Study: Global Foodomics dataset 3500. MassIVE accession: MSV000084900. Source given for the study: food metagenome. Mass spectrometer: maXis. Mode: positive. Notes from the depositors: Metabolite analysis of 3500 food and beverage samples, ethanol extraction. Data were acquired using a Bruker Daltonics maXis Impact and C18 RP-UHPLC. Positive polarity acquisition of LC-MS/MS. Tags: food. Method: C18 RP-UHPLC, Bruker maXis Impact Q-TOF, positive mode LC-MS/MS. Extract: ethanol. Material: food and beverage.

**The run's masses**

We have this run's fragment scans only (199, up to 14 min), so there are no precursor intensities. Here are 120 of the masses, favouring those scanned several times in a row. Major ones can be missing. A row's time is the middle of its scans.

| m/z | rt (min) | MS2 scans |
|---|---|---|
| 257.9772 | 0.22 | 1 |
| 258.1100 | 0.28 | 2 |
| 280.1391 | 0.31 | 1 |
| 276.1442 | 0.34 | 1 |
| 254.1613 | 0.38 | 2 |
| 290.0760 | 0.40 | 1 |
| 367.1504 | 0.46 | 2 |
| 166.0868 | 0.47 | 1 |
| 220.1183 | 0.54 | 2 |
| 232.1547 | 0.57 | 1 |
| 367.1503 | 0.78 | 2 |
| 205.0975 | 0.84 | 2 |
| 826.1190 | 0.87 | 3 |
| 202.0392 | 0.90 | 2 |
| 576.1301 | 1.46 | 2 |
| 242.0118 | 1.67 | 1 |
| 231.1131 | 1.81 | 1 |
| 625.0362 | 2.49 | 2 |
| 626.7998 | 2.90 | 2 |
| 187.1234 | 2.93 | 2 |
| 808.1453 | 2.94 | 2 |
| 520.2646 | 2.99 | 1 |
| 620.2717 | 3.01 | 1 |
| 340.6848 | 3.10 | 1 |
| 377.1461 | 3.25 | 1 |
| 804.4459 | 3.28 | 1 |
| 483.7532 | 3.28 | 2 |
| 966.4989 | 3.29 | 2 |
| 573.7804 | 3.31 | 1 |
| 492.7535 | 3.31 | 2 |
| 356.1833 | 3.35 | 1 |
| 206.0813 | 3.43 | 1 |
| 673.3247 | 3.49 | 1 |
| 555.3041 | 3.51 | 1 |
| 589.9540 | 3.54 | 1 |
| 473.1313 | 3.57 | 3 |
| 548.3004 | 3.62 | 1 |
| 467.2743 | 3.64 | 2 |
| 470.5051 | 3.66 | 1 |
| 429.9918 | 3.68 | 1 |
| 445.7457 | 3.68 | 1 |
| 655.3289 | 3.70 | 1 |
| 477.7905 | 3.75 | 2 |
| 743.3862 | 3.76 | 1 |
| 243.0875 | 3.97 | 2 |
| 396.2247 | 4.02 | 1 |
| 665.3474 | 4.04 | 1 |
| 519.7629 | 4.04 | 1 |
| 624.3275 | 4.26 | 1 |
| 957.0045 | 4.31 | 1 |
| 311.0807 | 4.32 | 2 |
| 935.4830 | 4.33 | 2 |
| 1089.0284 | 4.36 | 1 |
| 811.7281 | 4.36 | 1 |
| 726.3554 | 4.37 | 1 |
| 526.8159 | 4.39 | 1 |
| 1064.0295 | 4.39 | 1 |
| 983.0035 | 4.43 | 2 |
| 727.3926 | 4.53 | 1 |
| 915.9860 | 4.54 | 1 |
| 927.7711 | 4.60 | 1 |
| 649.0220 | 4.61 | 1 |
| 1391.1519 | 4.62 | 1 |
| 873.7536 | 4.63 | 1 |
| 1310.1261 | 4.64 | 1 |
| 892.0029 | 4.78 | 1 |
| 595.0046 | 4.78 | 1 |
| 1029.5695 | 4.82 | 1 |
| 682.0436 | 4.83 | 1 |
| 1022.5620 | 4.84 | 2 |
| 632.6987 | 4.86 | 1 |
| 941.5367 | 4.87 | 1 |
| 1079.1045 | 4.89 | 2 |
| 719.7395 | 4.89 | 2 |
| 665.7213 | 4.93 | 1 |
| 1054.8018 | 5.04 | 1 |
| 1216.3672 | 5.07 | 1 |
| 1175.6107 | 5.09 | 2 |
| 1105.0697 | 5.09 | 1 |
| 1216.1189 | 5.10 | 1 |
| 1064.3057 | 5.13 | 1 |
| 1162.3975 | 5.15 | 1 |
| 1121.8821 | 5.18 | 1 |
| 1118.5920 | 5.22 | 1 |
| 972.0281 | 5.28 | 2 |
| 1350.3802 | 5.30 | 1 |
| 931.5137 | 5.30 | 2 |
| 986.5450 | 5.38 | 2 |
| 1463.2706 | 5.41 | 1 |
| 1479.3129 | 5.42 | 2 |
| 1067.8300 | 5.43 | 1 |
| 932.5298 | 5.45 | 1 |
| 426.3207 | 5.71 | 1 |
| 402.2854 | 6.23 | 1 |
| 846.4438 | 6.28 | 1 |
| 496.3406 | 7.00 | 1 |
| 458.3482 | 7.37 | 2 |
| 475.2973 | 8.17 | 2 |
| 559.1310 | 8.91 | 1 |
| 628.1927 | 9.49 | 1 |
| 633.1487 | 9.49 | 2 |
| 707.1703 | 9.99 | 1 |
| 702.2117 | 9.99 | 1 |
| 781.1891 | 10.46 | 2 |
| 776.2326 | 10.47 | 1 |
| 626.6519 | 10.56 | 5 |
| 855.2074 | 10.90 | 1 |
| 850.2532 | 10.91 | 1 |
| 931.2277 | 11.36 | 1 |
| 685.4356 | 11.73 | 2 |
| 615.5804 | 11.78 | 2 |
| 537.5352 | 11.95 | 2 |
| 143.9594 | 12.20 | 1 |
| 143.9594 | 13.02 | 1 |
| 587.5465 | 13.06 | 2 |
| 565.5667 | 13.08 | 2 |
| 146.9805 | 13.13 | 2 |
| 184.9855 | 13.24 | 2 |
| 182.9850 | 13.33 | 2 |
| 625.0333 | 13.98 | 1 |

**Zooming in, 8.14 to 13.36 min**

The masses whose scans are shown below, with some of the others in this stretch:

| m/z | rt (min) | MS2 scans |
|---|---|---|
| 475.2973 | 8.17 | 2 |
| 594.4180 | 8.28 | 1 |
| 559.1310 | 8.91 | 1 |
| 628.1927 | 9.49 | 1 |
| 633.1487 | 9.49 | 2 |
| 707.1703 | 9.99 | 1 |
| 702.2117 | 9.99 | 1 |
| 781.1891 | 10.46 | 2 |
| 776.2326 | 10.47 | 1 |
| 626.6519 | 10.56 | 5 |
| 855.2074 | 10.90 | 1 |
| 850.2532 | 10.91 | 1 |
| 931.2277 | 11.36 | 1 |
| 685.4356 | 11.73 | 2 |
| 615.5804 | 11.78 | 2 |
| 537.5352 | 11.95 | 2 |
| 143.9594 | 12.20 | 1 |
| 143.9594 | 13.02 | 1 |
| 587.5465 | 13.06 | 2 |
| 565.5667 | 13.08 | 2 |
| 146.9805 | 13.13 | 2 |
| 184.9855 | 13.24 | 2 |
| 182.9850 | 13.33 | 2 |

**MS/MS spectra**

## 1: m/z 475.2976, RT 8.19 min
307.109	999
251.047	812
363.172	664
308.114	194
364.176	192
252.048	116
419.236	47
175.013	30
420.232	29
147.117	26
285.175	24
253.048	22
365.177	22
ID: C28H44O4P+; most likely C28H43O4P as [M+H]+. No structure assigned. (p = 0.90). Class: Organic phosphoric acids and derivatives.
Peaks: 251.047 C12H12O4P+; 307.109 C16H20O4P+; 363.172 C20H28O4P+; 419.236 C24H36O4P+ (loss of C4H8)

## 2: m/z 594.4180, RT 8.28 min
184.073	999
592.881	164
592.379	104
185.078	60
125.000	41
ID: C30H61NO8P+; most likely C30H60NO8P as [M+H]+. No structure assigned. (p = 0.89).
Peaks: 125.000 C2H6O4P+; 184.073 C5H15NO4P+

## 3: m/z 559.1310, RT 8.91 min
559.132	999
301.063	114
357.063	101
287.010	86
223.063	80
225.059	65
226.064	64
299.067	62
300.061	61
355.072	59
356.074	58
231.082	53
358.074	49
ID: Reads as siloxane background ion. A better scan would help confirm this. (p = 0.93)

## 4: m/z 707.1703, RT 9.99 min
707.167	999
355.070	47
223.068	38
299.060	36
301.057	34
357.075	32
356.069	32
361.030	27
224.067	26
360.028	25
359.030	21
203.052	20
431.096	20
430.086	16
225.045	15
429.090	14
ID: Reads as siloxane background ion. A better scan would help confirm this. (p = 0.93)

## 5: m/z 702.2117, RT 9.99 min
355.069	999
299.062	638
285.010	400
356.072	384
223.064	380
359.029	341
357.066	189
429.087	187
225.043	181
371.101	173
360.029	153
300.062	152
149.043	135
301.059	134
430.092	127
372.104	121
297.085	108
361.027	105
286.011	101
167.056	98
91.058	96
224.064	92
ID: Reads as siloxane background ion. (p = 0.95)

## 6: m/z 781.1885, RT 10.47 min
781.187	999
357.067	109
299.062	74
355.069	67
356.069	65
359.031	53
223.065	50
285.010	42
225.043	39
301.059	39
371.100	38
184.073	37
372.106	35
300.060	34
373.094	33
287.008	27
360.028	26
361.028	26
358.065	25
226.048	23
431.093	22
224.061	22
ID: Reads as siloxane background ion. (p = 0.95)

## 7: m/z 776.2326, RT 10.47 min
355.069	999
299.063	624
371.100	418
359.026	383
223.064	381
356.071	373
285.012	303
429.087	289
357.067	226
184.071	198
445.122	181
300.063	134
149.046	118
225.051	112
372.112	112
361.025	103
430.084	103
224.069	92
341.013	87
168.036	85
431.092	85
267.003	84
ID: Reads as siloxane background ion. (p = 0.95)

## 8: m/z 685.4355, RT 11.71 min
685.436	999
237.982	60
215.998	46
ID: [M+Na]+ of C42H63O4P, probably Tris(2,4-di-tert-butylphenyl)phosphate, CC(C)(C)c1ccc(OP(=O)(Oc2ccc(C(C)(C)C)cc2C(C)(C)C)Oc2ccc(C(C)(C)C)cc2C(C)(C)C)c(C(C)(C)C)c1. Another ion of the same compound would help confirm this. (p = 0.78)

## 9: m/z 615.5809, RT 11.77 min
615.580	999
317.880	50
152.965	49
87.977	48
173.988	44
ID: Reads as inorganic or metal-containing ion. (p = 0.65)

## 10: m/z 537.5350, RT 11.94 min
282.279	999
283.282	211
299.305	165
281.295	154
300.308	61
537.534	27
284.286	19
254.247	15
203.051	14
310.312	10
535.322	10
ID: [M+H]+ of C34H68N2O2; a weak lead is N-[2-(hexadecanoylamino)ethyl]hexadecanamide, CCCCCCCCCCCCCCCC(=O)NCCNC(=O)CCCCCCCCCCCCCCC or something close to it. (p = 0.68).
Peaks: 281.295 C18H37N2+; 282.279 C18H36NO+; 299.305 C18H39N2O+; 537.534 C34H69N2O2+ precursor

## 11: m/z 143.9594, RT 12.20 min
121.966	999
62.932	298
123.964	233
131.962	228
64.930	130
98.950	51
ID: Reads as inorganic or metal-containing ion. (p = 0.80)

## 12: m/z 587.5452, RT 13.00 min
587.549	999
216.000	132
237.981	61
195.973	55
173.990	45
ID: Best ion formula, uncertain: C36H72N2NaO2+. Another ion of the same compound would help confirm this.

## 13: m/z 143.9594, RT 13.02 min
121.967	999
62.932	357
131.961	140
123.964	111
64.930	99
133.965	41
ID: Reads as inorganic or metal-containing ion. (p = 0.80)

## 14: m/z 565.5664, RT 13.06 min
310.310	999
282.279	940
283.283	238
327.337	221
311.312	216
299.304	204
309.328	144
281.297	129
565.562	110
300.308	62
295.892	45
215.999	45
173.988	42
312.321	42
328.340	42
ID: C36H73N2O2+; most likely C36H72N2O2 as [M+H]+. No structure assigned. (p = 0.99).
Peaks: 281.297 C18H37N2+; 282.279 C18H36NO+; 309.328 C20H41N2+; 310.310 C20H40NO+; 327.337 C20H43N2O+; 565.562 C36H73N2O2+ precursor
Structure candidates for C36H72N2O2 [M+H]+, most likely first: 0.53 N-[2-(hexadecanoylamino)ethyl]octadecanamide, CCCCCCCCCCCCCCCCCC(=O)NCCNC(=O)CCCCCCCCCCCCCCC; 0.47 none of these

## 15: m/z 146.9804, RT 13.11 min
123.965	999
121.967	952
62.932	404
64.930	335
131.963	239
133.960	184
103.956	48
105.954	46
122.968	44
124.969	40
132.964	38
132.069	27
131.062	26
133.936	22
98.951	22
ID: Reads as inorganic or metal-containing ion. (p = 0.80)

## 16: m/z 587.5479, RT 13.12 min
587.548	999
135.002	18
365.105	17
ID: Comes out with scan 14, and together they fit one molecule, C36H72N2O2, as [M+H]+ there and [M+Na]+ here. Going by this scan only: Reads as inorganic or metal-containing ion. A better scan would help confirm this. (p = 0.77)

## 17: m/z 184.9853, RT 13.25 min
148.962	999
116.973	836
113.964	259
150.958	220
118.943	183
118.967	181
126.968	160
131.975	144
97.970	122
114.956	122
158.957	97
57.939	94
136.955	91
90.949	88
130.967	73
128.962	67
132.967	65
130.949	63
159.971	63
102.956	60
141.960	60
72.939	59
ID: Reads as inorganic or metal-containing ion. (p = 0.80)

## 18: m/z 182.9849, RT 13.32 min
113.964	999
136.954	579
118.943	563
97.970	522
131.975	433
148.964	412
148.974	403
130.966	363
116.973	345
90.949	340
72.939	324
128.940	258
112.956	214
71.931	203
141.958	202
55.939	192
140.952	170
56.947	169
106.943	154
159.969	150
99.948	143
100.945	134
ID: Reads as inorganic or metal-containing ion. (p = 0.80)

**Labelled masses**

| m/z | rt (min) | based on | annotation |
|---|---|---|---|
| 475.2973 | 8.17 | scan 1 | probably C28H43O4P [M+H]+ |
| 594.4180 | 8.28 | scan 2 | probably C30H60NO8P [M+H]+ |
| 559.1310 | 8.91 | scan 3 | probably a siloxane background ion |
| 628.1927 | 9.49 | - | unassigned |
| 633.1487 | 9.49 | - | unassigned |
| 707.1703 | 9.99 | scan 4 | probably a siloxane background ion |
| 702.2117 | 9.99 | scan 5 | probably a siloxane background ion |
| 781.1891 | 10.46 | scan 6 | probably a siloxane background ion |
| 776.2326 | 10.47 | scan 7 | probably a siloxane background ion |
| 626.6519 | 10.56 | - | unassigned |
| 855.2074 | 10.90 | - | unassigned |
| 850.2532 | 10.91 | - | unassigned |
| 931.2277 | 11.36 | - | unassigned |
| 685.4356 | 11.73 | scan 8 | likely Tris(2,4-di-tert-butylphenyl)phosphate, C42H63O4P [M+Na]+, usually a lab contaminant |
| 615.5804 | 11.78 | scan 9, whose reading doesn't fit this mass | unassigned |
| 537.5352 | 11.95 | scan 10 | tentatively N-[2-(hexadecanoylamino)ethyl]hexadecanamide or an isomer, C34H68N2O2 [M+H]+, usually a lab contaminant |
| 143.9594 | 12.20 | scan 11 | probably an inorganic or metal-containing ion |
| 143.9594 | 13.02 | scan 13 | probably an inorganic or metal-containing ion |
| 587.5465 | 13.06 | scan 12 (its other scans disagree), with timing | probably [M+Na]+ of the molecule that gives 565.5667 (C36H72N2O2) |
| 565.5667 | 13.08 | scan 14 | probably C36H72N2O2 [M+H]+ |
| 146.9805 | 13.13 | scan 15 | probably an inorganic or metal-containing ion |
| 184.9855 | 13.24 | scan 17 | probably an inorganic or metal-containing ion |
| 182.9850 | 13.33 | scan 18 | probably an inorganic or metal-containing ion |

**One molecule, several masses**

- At 13.08 min, 2 masses probably come from one molecule, C36H72N2O2: 565.5667 [M+H]+ and 587.5465 [M+Na]+.